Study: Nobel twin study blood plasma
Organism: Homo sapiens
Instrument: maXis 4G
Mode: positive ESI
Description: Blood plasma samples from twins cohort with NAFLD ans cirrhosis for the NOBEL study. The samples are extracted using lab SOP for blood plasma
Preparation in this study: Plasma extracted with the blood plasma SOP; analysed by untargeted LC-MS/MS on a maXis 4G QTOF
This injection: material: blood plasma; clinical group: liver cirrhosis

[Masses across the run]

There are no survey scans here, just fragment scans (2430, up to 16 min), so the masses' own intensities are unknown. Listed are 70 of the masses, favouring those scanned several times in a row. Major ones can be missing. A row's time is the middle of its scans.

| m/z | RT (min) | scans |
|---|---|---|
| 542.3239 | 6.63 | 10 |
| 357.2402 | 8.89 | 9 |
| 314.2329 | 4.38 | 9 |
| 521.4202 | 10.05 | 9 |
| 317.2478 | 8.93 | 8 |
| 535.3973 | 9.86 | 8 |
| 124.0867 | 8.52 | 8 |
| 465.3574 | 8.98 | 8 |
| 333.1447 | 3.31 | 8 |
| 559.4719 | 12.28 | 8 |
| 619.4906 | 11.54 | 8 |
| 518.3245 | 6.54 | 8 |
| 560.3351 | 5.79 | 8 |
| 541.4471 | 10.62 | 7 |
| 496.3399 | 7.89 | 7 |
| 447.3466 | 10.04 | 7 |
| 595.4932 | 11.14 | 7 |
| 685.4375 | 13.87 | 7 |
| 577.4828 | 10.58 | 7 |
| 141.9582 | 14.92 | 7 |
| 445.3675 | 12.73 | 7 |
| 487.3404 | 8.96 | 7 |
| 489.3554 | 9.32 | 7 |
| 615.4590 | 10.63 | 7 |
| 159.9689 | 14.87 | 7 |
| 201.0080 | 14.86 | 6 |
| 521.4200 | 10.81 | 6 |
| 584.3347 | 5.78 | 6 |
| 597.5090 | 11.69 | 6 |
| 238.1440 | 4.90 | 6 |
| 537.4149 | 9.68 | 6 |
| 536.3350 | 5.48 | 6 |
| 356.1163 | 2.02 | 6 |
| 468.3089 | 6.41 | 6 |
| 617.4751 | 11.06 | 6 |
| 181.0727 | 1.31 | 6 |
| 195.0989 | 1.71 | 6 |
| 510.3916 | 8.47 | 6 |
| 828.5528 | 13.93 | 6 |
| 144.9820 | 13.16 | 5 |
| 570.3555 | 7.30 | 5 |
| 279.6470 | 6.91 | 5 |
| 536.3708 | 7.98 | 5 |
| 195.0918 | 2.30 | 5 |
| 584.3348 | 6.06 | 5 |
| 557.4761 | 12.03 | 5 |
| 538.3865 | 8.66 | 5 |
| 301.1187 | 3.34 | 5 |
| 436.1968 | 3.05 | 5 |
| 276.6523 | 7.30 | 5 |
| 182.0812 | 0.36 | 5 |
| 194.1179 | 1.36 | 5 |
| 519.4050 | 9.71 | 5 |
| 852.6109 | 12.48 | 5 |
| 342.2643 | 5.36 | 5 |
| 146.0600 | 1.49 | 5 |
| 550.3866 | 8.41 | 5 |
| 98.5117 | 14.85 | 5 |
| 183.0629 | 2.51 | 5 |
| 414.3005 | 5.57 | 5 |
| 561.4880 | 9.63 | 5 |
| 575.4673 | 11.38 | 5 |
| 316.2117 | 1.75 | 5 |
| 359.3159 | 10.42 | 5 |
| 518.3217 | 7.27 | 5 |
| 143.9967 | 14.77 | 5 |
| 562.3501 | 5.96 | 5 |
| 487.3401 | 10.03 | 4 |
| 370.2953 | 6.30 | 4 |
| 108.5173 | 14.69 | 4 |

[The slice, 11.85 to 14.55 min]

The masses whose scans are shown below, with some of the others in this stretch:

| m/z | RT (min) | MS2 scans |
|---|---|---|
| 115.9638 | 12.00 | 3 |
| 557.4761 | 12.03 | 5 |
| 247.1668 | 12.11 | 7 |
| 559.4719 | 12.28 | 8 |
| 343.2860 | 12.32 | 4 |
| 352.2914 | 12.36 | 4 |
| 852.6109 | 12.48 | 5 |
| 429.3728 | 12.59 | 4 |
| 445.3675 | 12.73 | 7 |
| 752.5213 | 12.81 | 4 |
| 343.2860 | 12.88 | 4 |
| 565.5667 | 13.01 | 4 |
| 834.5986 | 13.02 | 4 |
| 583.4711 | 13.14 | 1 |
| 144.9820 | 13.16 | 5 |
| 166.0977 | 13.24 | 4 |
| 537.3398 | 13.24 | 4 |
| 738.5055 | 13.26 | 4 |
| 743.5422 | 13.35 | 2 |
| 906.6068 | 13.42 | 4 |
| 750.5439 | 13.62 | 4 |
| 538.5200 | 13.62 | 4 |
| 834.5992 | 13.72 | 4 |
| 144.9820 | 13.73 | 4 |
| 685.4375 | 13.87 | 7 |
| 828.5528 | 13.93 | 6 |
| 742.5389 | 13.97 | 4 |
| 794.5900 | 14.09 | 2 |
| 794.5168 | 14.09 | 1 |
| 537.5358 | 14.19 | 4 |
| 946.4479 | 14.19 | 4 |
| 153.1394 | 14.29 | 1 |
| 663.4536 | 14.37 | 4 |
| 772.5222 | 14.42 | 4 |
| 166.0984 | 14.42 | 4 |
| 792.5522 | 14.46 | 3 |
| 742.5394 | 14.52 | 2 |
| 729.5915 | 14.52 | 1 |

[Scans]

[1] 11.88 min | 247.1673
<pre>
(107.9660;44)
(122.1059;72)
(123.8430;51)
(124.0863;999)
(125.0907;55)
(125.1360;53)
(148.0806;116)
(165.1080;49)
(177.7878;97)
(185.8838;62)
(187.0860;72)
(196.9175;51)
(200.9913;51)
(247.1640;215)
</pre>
The ion is C12H19N6+. A better scan would help confirm this.
Fragment ions:
247.1640 C12H19N6+ precursor
124.0863 C6H10N3+ (loss of C6H9N3)

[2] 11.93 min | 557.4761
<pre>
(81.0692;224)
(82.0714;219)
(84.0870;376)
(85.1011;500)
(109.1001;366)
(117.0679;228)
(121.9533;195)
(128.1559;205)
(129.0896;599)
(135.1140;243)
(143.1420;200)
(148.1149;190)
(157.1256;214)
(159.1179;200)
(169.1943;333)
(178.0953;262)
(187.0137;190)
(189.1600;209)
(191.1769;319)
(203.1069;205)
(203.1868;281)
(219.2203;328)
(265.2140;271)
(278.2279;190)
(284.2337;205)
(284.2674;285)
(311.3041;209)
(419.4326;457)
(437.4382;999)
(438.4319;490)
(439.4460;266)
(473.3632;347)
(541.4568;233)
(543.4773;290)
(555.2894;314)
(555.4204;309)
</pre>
By mass alone: 169.1943 C12H25+, 85.1011 C6H13+, 81.0692 C6H9+.

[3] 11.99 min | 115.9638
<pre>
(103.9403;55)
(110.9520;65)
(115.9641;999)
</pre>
Likely inorganic or metal-containing ion. A better scan would help confirm this.

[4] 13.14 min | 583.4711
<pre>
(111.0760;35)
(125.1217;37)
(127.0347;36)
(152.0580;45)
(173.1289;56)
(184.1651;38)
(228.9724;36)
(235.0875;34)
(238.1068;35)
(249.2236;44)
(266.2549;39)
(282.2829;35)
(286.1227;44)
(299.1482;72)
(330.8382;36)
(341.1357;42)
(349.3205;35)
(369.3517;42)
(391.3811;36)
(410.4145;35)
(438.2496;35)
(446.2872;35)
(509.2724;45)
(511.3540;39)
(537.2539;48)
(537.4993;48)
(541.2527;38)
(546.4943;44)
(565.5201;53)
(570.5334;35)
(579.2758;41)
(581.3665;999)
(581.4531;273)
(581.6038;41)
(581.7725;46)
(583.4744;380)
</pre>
Ion formula probably C36H64NaO4+. This ion alone may not settle the call.

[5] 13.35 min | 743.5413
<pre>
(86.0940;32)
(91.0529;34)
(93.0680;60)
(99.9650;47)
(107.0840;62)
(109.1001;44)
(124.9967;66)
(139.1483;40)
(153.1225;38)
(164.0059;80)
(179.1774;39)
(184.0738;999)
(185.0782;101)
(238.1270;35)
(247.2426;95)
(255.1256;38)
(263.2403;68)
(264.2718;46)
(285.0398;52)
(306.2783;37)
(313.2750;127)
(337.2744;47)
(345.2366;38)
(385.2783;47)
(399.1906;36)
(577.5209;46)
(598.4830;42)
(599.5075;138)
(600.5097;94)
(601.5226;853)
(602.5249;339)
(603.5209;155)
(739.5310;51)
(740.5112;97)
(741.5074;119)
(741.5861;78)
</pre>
Ion formula probably C41H77NO8P+. What was isolated is the M+1 isotope of that ion.

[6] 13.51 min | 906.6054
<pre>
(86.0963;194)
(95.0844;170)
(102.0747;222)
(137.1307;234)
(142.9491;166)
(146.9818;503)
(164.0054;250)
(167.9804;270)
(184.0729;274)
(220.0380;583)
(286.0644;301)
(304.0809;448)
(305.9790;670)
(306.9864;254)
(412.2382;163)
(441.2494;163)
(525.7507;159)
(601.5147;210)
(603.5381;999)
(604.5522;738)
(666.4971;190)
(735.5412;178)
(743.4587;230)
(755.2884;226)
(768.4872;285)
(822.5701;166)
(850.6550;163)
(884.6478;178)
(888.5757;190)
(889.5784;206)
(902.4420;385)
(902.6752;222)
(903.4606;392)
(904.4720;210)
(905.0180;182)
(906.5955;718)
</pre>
Mass differences fit NH3 to 889.5784. By mass alone: 86.0963 C5H12N+.

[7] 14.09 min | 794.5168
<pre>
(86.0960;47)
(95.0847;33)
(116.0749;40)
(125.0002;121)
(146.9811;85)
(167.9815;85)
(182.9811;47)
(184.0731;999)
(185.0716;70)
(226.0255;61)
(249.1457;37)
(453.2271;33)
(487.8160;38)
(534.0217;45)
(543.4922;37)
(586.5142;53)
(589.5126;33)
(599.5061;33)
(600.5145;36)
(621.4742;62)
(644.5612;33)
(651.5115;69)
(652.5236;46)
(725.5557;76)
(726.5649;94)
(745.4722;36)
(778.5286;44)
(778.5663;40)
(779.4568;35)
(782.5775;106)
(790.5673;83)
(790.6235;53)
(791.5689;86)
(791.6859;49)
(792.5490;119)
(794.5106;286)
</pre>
Ion formula probably C40H77NO12P+.
Fragment ions:
794.5106 C40H77NO12P+ precursor
651.5115 C39H72O5P+ (loss of CH5NO7)
226.0255 C9H9NO4P+
184.0731 C5H15NO4P+
125.0002 C2H6O4P+
86.0960 C5H12N+

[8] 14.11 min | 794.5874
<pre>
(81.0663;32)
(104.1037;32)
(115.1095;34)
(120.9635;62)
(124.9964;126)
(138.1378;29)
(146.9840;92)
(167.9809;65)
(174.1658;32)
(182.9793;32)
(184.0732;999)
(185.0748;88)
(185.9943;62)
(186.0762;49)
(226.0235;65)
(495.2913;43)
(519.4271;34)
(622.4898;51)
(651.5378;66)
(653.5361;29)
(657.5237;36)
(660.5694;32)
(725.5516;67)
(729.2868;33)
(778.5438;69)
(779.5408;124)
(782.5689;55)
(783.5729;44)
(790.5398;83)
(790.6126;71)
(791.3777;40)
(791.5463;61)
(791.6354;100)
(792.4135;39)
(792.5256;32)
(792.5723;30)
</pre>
A weak lead: PC 34:0;O2, C42H84NO10P, [M+H]+. A better scan would help confirm this.
Fragment ions:
185.9943 C6H5NO4P+
184.0732 C5H15NO4P+
146.9840 C4H4O4P+

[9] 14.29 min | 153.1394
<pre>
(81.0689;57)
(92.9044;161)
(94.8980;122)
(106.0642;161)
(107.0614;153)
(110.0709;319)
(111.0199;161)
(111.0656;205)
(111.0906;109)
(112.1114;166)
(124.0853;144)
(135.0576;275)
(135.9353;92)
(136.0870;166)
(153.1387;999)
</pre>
By mass alone: 112.1114 C7H14N+.

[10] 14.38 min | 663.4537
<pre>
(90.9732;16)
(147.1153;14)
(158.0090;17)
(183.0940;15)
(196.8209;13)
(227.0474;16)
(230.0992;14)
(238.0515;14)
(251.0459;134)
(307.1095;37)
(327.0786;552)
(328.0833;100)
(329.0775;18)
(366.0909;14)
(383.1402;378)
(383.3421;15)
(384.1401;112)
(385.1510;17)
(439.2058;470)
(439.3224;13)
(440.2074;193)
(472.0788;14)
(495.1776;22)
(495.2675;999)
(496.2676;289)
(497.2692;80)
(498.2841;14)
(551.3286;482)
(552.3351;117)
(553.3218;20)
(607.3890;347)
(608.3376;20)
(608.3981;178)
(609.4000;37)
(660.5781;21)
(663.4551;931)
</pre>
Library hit: Tris(2,4-di-tert-butylphenyl)phosphate; C42H63O4P; [M+H]+; CC(C)(C)c1ccc(OP(=O)(Oc2ccc(C(C)(C)C)cc2C(C)(C)C)Oc2ccc(C(C)(C)C)cc2C(C)(C)C)c(C(C)(C)C)c1. Compound class: Organic acids and derivatives / Organic phosphoric acids and derivatives.
Fragment ions:
663.4551 C42H64O4P+ precursor
608.3981 C38H57O4P+•
607.3890 C38H56O4P+ (loss of C4H8)
552.3351 C34H49O4P+•
551.3286 C34H48O4P+ (loss of C8H16)
383.1402 C22H24O4P+

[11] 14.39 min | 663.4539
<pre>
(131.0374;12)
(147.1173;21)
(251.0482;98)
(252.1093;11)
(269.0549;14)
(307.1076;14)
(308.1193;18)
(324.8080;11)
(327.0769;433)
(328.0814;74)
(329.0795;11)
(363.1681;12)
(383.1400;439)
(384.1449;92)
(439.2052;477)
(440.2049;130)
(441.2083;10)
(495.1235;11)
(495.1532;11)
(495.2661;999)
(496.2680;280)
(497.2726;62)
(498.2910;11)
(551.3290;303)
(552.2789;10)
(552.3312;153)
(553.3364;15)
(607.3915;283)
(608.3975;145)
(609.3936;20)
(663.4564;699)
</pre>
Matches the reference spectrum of Tris(2,4-di-tert-butylphenyl)phosphate. Formula C42H63O4P, ion [M+H]+, structure CC(C)(C)c1ccc(OP(=O)(Oc2ccc(C(C)(C)C)cc2C(C)(C)C)Oc2ccc(C(C)(C)C)cc2C(C)(C)C)c(C(C)(C)C)c1. Class: Organic phosphoric acids and derivatives.
Fragment ions:
663.4564 C42H64O4P+ precursor
608.3975 C38H57O4P+•
495.2661 C30H40O4P+ (loss of C12H24)
383.1400 C22H24O4P+
327.0769 C18H16O4P+

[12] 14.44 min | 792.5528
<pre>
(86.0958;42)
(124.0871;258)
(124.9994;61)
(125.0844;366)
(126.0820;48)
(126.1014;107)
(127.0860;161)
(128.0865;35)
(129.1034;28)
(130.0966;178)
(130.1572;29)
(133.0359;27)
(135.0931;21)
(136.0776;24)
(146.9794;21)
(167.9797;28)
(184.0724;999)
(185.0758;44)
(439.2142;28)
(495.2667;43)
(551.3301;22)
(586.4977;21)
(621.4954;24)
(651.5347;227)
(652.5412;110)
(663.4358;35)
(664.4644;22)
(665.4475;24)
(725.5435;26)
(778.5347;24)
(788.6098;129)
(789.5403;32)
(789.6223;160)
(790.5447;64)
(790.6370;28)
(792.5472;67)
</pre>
The ion is C45H79NO8P+. Likely class: Glycerophospholipids.
Fragment ions:
652.5412 C39H75NO4P+ (loss of C6H4O4)
651.5347 C43H71O4+ (loss of C2H8NO4P)
184.0724 C5H15NO4P+
124.9994 C2H6O4P+
86.0958 C5H12N+

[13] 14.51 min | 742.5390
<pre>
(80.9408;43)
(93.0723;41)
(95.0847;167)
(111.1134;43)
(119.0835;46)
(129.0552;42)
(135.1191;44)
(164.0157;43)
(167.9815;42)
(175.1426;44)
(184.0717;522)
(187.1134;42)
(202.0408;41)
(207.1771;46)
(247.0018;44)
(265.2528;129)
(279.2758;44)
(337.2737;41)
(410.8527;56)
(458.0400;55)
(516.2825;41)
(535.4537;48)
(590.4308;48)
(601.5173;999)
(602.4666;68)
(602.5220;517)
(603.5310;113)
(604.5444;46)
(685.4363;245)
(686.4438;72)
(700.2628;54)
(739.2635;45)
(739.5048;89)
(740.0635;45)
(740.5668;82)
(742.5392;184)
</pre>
The ion is C41H77NO8P+. Likely class: Glycerophospholipids.
Fragment ions:
742.5392 C41H77NO8P+ precursor
601.5173 C39H69O4+ (loss of C2H8NO4P)
337.2737 C21H37O3+
265.2528 C18H33O+
129.0552 C6H9O3+
95.0847 C7H11+

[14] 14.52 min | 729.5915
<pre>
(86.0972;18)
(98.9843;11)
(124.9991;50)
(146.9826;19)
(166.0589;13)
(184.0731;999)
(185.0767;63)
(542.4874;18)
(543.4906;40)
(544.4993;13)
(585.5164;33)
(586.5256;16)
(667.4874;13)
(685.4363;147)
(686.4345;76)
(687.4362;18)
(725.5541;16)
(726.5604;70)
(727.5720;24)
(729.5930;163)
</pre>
SM 36:2;O2, C41H81N2O6P, [M+H]+; sphingomyelin by its class-specific fragments.
Fragment ions:
729.5930 C41H82N2O6P+ precursor
184.0731 C5H15NO4P+
124.9991 C2H6O4P+

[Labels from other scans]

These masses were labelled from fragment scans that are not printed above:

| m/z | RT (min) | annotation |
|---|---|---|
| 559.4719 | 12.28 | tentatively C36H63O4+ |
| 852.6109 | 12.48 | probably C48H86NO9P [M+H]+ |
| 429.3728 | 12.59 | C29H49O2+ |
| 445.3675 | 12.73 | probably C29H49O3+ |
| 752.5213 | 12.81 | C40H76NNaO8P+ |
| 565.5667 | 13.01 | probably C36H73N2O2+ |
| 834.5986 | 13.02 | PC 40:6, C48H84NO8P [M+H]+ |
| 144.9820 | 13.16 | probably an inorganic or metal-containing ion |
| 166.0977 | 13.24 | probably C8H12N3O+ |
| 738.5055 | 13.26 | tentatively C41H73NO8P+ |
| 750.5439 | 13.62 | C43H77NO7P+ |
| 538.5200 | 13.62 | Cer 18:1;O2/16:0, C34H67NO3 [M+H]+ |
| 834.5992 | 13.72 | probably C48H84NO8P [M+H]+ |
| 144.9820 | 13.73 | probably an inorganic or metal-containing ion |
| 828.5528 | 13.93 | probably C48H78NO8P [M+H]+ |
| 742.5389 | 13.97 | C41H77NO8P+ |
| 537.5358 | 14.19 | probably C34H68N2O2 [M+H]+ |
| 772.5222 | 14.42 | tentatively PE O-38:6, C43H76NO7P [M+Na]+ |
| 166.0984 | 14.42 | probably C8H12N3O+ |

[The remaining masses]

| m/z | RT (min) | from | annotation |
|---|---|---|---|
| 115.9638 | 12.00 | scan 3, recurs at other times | probably an inorganic or metal-containing ion (perhaps background, or a peak's tail) |
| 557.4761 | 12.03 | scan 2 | not assigned |
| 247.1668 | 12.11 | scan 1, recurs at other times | probably C12H19N6+ (perhaps background, or a peak's tail) |
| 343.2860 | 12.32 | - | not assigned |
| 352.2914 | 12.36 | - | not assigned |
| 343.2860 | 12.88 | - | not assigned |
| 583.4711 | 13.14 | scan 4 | tentatively C36H64NaO4+ |
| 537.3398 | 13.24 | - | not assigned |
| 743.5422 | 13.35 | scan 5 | perhaps an isotope peak of C41H77NO8P+ |
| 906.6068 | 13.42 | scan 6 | not assigned |
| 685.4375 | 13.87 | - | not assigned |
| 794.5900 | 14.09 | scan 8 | tentatively PC 34:0;O2, C42H84NO10P [M+H]+ |
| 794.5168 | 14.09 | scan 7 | tentatively C40H77NO12P+ |
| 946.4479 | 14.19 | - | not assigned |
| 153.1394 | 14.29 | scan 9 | not assigned |
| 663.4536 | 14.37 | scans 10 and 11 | putatively Tris(2,4-di-tert-butylphenyl)phosphate, C42H63O4P [M+H]+, usually a lab contaminant |
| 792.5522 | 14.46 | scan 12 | C45H79NO8P+ |
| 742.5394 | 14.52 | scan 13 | C41H77NO8P+ |
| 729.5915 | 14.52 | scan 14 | SM 36:2;O2, C41H81N2O6P [M+H]+ |